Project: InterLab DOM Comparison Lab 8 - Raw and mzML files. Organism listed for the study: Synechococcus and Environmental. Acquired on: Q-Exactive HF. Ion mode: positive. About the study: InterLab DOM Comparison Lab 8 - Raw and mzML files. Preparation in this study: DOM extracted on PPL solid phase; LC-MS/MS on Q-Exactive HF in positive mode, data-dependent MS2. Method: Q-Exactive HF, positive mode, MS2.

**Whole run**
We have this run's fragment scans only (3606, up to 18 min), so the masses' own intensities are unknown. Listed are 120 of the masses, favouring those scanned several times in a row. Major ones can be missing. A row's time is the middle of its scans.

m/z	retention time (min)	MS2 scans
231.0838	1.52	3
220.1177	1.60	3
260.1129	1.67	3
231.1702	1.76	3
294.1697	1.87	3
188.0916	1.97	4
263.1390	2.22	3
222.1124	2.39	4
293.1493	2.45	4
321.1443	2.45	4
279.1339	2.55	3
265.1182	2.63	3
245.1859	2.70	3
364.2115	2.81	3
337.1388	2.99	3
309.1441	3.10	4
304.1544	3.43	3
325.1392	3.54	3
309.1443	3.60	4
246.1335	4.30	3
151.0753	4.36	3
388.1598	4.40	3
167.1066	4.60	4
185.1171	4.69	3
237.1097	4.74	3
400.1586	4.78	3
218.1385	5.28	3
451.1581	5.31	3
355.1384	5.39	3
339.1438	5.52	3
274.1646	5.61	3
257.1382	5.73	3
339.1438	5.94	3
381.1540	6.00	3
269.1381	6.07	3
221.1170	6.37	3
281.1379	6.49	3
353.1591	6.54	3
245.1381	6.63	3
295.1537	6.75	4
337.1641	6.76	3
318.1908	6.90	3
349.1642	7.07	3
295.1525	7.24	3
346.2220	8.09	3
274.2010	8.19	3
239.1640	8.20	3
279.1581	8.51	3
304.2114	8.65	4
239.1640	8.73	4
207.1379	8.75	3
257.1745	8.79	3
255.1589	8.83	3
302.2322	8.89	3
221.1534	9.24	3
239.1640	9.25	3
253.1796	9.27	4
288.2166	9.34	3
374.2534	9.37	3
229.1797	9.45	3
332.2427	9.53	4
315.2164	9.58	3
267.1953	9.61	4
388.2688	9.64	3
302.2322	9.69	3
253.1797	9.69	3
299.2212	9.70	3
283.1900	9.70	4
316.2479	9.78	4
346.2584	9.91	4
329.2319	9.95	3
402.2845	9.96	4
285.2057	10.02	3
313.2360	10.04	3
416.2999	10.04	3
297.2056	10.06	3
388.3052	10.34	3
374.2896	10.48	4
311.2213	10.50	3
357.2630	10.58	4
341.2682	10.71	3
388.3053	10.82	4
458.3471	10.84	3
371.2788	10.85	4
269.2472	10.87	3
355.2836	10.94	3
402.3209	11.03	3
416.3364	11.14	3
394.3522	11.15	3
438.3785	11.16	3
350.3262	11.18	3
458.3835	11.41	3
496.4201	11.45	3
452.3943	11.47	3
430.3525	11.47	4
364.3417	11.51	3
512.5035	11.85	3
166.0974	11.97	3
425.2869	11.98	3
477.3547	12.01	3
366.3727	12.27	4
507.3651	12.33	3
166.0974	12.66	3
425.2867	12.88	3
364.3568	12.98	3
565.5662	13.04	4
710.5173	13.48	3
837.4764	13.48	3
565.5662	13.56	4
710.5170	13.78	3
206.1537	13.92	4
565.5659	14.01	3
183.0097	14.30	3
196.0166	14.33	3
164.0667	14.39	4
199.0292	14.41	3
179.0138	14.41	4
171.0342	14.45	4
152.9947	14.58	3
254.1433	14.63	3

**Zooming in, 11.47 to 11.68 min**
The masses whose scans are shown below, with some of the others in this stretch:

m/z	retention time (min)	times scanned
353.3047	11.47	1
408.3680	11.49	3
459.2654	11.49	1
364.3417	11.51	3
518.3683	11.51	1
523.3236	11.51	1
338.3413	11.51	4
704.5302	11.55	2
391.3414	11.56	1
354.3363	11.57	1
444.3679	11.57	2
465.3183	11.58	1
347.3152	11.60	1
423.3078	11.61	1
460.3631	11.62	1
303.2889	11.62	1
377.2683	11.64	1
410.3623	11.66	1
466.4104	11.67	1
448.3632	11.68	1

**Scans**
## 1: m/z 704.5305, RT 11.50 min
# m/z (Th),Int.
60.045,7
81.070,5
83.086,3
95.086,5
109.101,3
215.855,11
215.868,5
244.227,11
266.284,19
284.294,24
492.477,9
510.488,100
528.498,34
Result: Tentatively Alpha-Galactouronosylceramide II, CCCCCCCCCCCCCCCC(O)C(COC1OC(C(=O)O)C(O)C(O)C1O)NC(=O)C(O)CCCCCCCCCCCC or a related isomer (C38H73NO10, [M+H]+). Likely class: Sphingolipids.
Peak formulas, by exact mass:
  528.498 C32H66NO4+
  510.488 C32H64NO3+
  492.477 C32H62NO2+
  284.294 C18H38NO+
  266.284 C18H36N+
  244.227 C14H30NO2+
  95.086 C7H11+
  81.070 C6H9+
  60.045 C2H6NO+

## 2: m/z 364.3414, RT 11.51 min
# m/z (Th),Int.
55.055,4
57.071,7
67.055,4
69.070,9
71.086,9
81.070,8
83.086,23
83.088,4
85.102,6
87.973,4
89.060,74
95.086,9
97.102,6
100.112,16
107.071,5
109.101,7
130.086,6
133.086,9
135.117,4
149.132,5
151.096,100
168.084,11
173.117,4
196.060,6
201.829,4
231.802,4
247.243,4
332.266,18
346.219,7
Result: Ion C20H46NO4+, likely [M+NH4]+ of C20H42O4; structure open.
Peak formulas, by exact mass:
  151.096 C6H15O4+
  149.132 C11H17+
  135.117 C10H15+
  109.101 C8H13+
  107.071 C4H11O3+
  97.102 C7H13+
  95.086 C7H11+
  85.102 C6H13+
  83.086 C6H11+
  81.070 C6H9+
  71.086 C5H11+
  69.070 C5H9+
  67.055 C5H7+
  57.071 C4H9+
Possible structures for C20H42O4 [M+NH4]+ (probability):
  2-[2-(2-tetradecoxyethoxy)ethoxy]ethanol, CCCCCCCCCCCCCCOCCOCCOCCO 47%
  none of these 53%

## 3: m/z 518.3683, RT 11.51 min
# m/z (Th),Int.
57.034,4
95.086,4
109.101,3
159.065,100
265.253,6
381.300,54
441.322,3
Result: Ion C27H52NO8+, likely [M+NH4]+ of C27H48O8; structure open.
Peak formulas, by exact mass:
  381.300 C23H41O4+
  265.253 C18H33O+
  159.065 C7H11O4+
  95.086 C7H11+
  57.034 C3H5O+
Possible structures for C27H48O8 [M+NH4]+ (probability):
  2,3-diacetyloxypropyl 12-acetyloxyoctadecanoate, CCCCCCC(CCCCCCCCCCC(=O)OCC(COC(C)=O)OC(C)=O)OC(C)=O 45%
  1,3-diacetyloxypropan-2-yl 12-acetyloxyoctadecanoate, CCCCCCC(CCCCCCCCCCC(=O)OC(COC(C)=O)COC(C)=O)OC(C)=O 7%
  CCCCCCCC(CCCCCCCCCC(=O)OCC(COC(C)=O)OC(C)=O)OC(C)=O 6%
  2,3-diacetyloxypropyl 9-acetyloxyoctadecanoate, CCCCCCCCCC(CCCCCCCC(=O)OCC(COC(C)=O)OC(C)=O)OC(C)=O 4%
  1,3-diacetyloxypropan-2-yl 10-acetyloxyoctadecanoate, CCCCCCCCC(CCCCCCCCC(=O)OC(COC(C)=O)COC(C)=O)OC(C)=O 3%
  none of these 35%

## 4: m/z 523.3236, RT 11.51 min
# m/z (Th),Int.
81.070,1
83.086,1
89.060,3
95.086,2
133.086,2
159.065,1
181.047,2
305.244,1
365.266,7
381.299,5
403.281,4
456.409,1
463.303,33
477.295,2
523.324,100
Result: Comes out with scan 3, and the two masses fit one molecule, C27H48O8, as [M+NH4]+ there and [M+Na]+ here. The ion is then C27H48NaO8+.
Peak formulas, by exact mass:
  523.324 C27H48NaO8+ (precursor)
  463.303 C25H44NaO6+
  403.281 C23H40NaO4+
  381.299 C21H42NaO4+
  365.266 C20H38NaO4+
  181.047 C7H10NaO4+
  95.086 C7H11+

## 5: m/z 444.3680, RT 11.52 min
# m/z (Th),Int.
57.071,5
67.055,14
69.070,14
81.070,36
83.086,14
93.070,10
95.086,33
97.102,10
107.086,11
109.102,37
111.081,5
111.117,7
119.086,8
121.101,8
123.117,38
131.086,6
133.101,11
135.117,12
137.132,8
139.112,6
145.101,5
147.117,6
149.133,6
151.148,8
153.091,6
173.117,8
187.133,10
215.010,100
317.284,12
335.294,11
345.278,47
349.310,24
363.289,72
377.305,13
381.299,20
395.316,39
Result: Ion C25H50NO5+, likely [M+NH4]+ of C25H46O5; structure open. Likely class: Fatty Acyls.
Peak formulas, by exact mass:
  395.316 C24H43O4+
  377.305 C24H41O3+
  363.289 C23H39O3+
  349.310 C23H41O2+
  335.294 C22H39O2+
  317.284 C22H37O+
  187.133 C10H19O3+
  173.117 C9H17O3+
  153.091 C9H13O2+
  151.148 C11H19+
  149.133 C11H17+
  147.117 C11H15+
  145.101 C11H13+
  139.112 C9H15O+
  137.132 C10H17+
  135.117 C10H15+
  133.101 C10H13+
  131.086 C10H11+
  123.117 C9H15+
  121.101 C9H13+
  119.086 C9H11+
  111.117 C8H15+
  111.081 C7H11O+
  109.102 C8H13+
  107.086 C8H11+
  97.102 C7H13+
  95.086 C7H11+
  93.070 C7H9+
  83.086 C6H11+
  81.070 C6H9+
  69.070 C5H9+
  67.055 C5H7+
  57.071 C4H9+

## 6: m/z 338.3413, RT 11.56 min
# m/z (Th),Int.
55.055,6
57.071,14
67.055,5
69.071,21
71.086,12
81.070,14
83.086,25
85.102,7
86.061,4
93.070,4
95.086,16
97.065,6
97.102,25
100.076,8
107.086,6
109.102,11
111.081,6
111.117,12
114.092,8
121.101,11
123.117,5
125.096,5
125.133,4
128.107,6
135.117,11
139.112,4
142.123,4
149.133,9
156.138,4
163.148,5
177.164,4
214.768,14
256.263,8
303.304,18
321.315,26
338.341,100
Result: Ion C22H44NO+, likely [M+H]+ of C22H43NO; structure open. Likely class: Fatty Acyls.
Peak formulas, by exact mass:
  338.341 C22H44NO+ (precursor)
  321.315 C22H41O+
  303.304 C22H39+
  256.263 C16H34NO+
  177.164 C13H21+
  163.148 C12H19+
  156.138 C9H18NO+
  149.133 C11H17+
  142.123 C8H16NO+
  139.112 C9H15O+
  135.117 C10H15+
  128.107 C7H14NO+
  125.133 C9H17+
  125.096 C8H13O+
  123.117 C9H15+
  121.101 C9H13+
  114.092 C6H12NO+
  111.117 C8H15+
  111.081 C7H11O+
  109.102 C8H13+
  107.086 C8H11+
  100.076 C5H10NO+
  97.102 C7H13+
  97.065 C6H9O+
  95.086 C7H11+
  93.070 C7H9+
  86.061 C4H8NO+
  85.102 C6H13+
  83.086 C6H11+
  81.070 C6H9+
  71.086 C5H11+
  69.071 C5H9+
  67.055 C5H7+
  57.071 C4H9+
  55.055 C4H7+

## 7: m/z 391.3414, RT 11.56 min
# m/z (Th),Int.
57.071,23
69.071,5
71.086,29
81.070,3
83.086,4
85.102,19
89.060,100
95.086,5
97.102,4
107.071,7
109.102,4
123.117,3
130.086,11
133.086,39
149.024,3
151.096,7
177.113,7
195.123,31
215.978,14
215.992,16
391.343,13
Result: Composition C22H47O5+; not identified further.
Peak formulas, by exact mass:
  391.343 C22H47O5+ (precursor)
  195.123 C8H19O5+
  151.096 C6H15O4+
  109.102 C8H13+
  107.071 C4H11O3+
  95.086 C7H11+
  85.102 C6H13+
  71.086 C5H11+
  69.071 C5H9+
  57.071 C4H9+

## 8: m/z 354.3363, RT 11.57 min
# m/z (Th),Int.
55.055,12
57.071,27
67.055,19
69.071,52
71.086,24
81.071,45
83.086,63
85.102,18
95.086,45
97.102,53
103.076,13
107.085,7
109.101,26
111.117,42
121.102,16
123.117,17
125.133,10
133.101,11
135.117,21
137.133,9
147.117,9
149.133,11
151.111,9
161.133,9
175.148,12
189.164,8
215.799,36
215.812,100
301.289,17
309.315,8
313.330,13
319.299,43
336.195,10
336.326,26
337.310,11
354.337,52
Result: Composition C22H44NO2+; not identified further.
Peak formulas, by exact mass:
  354.337 C22H44NO2+ (precursor)
  337.310 C22H41O2+
  336.326 C22H42NO+
  319.299 C22H39O+
  309.315 C21H41O+
  301.289 C22H37+
  189.164 C14H21+
  175.148 C13H19+
  161.133 C12H17+
  151.111 C10H15O+
  149.133 C11H17+
  147.117 C11H15+
  137.133 C10H17+
  135.117 C10H15+
  133.101 C10H13+
  125.133 C9H17+
  123.117 C9H15+
  121.102 C9H13+
  111.117 C8H15+
  109.101 C8H13+
  107.085 C8H11+
  103.076 C5H11O2+
  97.102 C7H13+
  95.086 C7H11+
  85.102 C6H13+
  83.086 C6H11+
  81.071 C6H9+
  71.086 C5H11+
  69.071 C5H9+
  67.055 C5H7+
  57.071 C4H9+
  55.055 C4H7+

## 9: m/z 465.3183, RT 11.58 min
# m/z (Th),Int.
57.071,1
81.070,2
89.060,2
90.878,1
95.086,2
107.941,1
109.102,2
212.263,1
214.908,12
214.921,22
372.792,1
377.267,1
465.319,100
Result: Tentative composition C25H46NaO6+. Another ion of the same compound would help confirm this.

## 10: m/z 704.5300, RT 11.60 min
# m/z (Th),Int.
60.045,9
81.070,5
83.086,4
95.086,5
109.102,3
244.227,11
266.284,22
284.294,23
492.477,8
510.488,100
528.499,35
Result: Tentatively Alpha-Galactouronosylceramide II, CCCCCCCCCCCCCCCC(O)C(COC1OC(C(=O)O)C(O)C(O)C1O)NC(=O)C(O)CCCCCCCCCCCC or a related isomer (C38H73NO10, [M+H]+). Likely class: Sphingolipids.
Peak formulas, by exact mass:
  528.499 C32H66NO4+
  510.488 C32H64NO3+
  492.477 C32H62NO2+
  284.294 C18H38NO+
  266.284 C18H36N+
  244.227 C14H30NO2+
  95.086 C7H11+
  81.070 C6H9+
  60.045 C2H6NO+

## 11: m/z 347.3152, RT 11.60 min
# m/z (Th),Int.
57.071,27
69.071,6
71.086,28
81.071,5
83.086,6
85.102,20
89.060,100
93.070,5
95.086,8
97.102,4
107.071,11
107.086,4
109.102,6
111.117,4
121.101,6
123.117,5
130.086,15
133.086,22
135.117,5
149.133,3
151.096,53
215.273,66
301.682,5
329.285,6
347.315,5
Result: Tentatively 2-[2-(2-tetradecoxyethoxy)ethoxy]ethanol, CCCCCCCCCCCCCCOCCOCCOCCO or a related isomer (C20H42O4, [M+H]+).
Peak formulas, by exact mass:
  347.315 C20H43O4+ (precursor)
  151.096 C6H15O4+
  135.117 C10H15+
  123.117 C9H15+
  121.101 C9H13+
  111.117 C8H15+
  109.102 C8H13+
  107.086 C8H11+
  107.071 C4H11O3+
  95.086 C7H11+
  93.070 C7H9+
  85.102 C6H13+
  83.086 C6H11+
  81.071 C6H9+
  71.086 C5H11+
  69.071 C5H9+
  57.071 C4H9+

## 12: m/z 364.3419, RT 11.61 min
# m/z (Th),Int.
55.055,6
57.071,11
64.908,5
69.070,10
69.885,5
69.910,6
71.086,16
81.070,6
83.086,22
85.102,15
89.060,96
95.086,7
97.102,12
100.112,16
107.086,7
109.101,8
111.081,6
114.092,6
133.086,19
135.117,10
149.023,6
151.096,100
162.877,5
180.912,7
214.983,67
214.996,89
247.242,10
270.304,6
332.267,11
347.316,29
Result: Ion C20H46NO4+, likely [M+NH4]+ of C20H42O4; structure open. Likely class: Organooxygen compounds.
Peak formulas, by exact mass:
  347.316 C20H43O4+
  247.242 C18H31+
  151.096 C6H15O4+
  135.117 C10H15+
  111.081 C7H11O+
  109.101 C8H13+
  107.086 C8H11+
  97.102 C7H13+
  95.086 C7H11+
  85.102 C6H13+
  83.086 C6H11+
  81.070 C6H9+
  71.086 C5H11+
  69.070 C5H9+
  57.071 C4H9+
  55.055 C4H7+
Possible structures for C20H42O4 [M+NH4]+ (probability):
  2-[2-(2-tetradecoxyethoxy)ethoxy]ethanol, CCCCCCCCCCCCCCOCCOCCOCCO 38%
  2-[2-(2-tetradecan-7-yloxyethoxy)ethoxy]ethanol, CCCCCCCC(CCCCCC)OCCOCCOCCO 6%
  2-[2-(2-tetradecan-4-yloxyethoxy)ethoxy]ethanol, CCCCCCCCCCC(CCC)OCCOCCOCCO 4%
  2-[2-(2-tetradecan-5-yloxyethoxy)ethoxy]ethanol, CCCCCCCCCC(CCCC)OCCOCCOCCO 4%
  none of these 48%

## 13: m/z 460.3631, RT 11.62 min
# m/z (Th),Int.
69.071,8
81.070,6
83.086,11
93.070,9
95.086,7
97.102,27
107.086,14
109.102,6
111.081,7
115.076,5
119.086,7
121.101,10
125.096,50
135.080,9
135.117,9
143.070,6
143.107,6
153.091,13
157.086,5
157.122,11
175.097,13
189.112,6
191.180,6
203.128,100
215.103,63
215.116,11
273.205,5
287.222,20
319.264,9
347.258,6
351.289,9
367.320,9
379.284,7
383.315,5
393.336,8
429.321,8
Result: Ion C25H50NO6+, likely [M+NH4]+ of C25H46O6; structure open.
Peak formulas, by exact mass:
  429.321 C24H45O6+
  383.315 C23H43O4+
  379.284 C23H39O4+
  367.320 C23H43O3+
  351.289 C22H39O3+
  347.258 C22H35O3+
  287.222 C16H31O4+
  203.128 C10H19O4+
  191.180 C14H23+
  189.112 C9H17O4+
  175.097 C8H15O4+
  157.122 C9H17O2+
  157.086 C8H13O3+
  153.091 C9H13O2+
  143.107 C8H15O2+
  143.070 C7H11O3+
  135.117 C10H15+
  135.080 C9H11O+
  125.096 C8H13O+
  121.101 C9H13+
  119.086 C9H11+
  115.076 C6H11O2+
  111.081 C7H11O+
  109.102 C8H13+
  107.086 C8H11+
  97.102 C7H13+
  95.086 C7H11+
  93.070 C7H9+
  83.086 C6H11+
  81.070 C6H9+
  69.071 C5H9+

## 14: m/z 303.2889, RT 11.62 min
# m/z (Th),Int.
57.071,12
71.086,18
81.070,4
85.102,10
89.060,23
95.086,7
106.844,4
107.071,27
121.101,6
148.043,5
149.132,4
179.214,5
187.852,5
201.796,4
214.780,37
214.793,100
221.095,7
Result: Tentative composition C18H39O3+. This spectrum alone may not be enough to confirm it.

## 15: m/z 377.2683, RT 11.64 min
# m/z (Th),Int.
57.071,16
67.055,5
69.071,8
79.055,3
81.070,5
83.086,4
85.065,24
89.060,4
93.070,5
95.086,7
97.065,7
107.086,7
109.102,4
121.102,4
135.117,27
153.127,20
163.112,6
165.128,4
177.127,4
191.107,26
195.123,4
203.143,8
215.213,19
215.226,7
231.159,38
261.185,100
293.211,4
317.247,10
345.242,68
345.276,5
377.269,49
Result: Ion C23H37O4+, likely [M+H]+ of C23H36O4; structure open.
Peak formulas, by exact mass:
  377.269 C23H37O4+ (precursor)
  345.242 C22H33O3+
  317.247 C21H33O2+
  293.211 C18H29O3+
  261.185 C17H25O2+
  231.159 C12H23O4+
  203.143 C14H19O+
  191.107 C12H15O2+
  177.127 C12H17O+
  163.112 C11H15O+
  153.127 C10H17O+
  135.117 C10H15+
  109.102 C8H13+
  107.086 C8H11+
  97.065 C6H9O+
  95.086 C7H11+
  93.070 C7H9+
  85.065 C5H9O+
  83.086 C6H11+
  81.070 C6H9+
  69.071 C5H9+
  67.055 C5H7+
  57.071 C4H9+

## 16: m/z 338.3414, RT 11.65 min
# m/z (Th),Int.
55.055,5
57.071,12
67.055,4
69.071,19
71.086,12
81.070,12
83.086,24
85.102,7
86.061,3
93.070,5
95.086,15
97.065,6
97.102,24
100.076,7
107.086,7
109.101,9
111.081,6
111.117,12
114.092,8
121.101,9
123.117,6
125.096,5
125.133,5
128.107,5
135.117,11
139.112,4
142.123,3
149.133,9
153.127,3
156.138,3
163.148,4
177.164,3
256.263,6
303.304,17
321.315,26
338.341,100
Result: Ion C22H44NO+, likely [M+H]+ of C22H43NO; structure open. Likely class: Fatty Acyls.
Peak formulas, by exact mass:
  338.341 C22H44NO+ (precursor)
  321.315 C22H41O+
  303.304 C22H39+
  256.263 C16H34NO+
  177.164 C13H21+
  163.148 C12H19+
  156.138 C9H18NO+
  153.127 C10H17O+
  149.133 C11H17+
  142.123 C8H16NO+
  139.112 C9H15O+
  135.117 C10H15+
  128.107 C7H14NO+
  125.133 C9H17+
  125.096 C8H13O+
  123.117 C9H15+
  121.101 C9H13+
  114.092 C6H12NO+
  111.117 C8H15+
  111.081 C7H11O+
  109.101 C8H13+
  107.086 C8H11+
  100.076 C5H10NO+
  97.102 C7H13+
  97.065 C6H9O+
  95.086 C7H11+
  93.070 C7H9+
  86.061 C4H8NO+
  85.102 C6H13+
  83.086 C6H11+
  81.070 C6H9+
  71.086 C5H11+
  69.071 C5H9+
  67.055 C5H7+
  57.071 C4H9+
  55.055 C4H7+

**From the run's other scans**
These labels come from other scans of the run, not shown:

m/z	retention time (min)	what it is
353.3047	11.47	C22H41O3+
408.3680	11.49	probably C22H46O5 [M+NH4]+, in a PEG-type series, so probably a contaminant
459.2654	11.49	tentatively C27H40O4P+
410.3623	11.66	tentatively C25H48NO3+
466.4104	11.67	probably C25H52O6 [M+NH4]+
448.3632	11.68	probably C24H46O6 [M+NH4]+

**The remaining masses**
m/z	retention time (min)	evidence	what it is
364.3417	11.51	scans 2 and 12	probably C20H42O4 [M+NH4]+, in a PEG-type series, so probably a contaminant
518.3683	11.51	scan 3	probably C27H48O8 [M+NH4]+
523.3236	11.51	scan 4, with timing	probably [M+Na]+ of the molecule that gives 518.3683 (C27H48O8)
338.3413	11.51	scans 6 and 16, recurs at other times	probably C22H43NO [M+H]+ (perhaps background, or a peak's tail)
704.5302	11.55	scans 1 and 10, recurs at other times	tentatively Alpha-Galactouronosylceramide II or an isomer, C38H73NO10 [M+H]+ (perhaps background, or a peak's tail)
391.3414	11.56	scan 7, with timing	probably [M+H]+ of the molecule that gives 408.3680 (C22H46O5), in a PEG-type series, so probably a contaminant
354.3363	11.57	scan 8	C22H44NO2+
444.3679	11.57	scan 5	probably C25H46O5 [M+NH4]+
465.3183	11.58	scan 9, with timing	probably [M+Na]+ of the molecule that gives 460.3631 (C25H46O6)
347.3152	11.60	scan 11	tentatively 2-[2-(2-tetradecoxyethoxy)ethoxy]ethanol or an isomer, C20H42O4 [M+H]+, usually a lab contaminant
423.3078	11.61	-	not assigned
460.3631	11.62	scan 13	probably C25H46O6 [M+NH4]+
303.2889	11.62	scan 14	tentatively C18H39O3+
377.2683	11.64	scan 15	probably C23H36O4 [M+H]+

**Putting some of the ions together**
- At 11.49 min, 2 masses probably come from one molecule, C22H46O5, in a PEG-type series, so probably a contaminant: 408.3680 [M+NH4]+ and 391.3414 [M+H]+.
- At 11.51 min, 2 masses probably come from one molecule, C27H48O8: 518.3683 [M+NH4]+ and 523.3236 [M+Na]+.
- At 11.62 min, 2 masses probably come from one molecule, C25H46O6: 460.3631 [M+NH4]+ and 465.3183 [M+Na]+.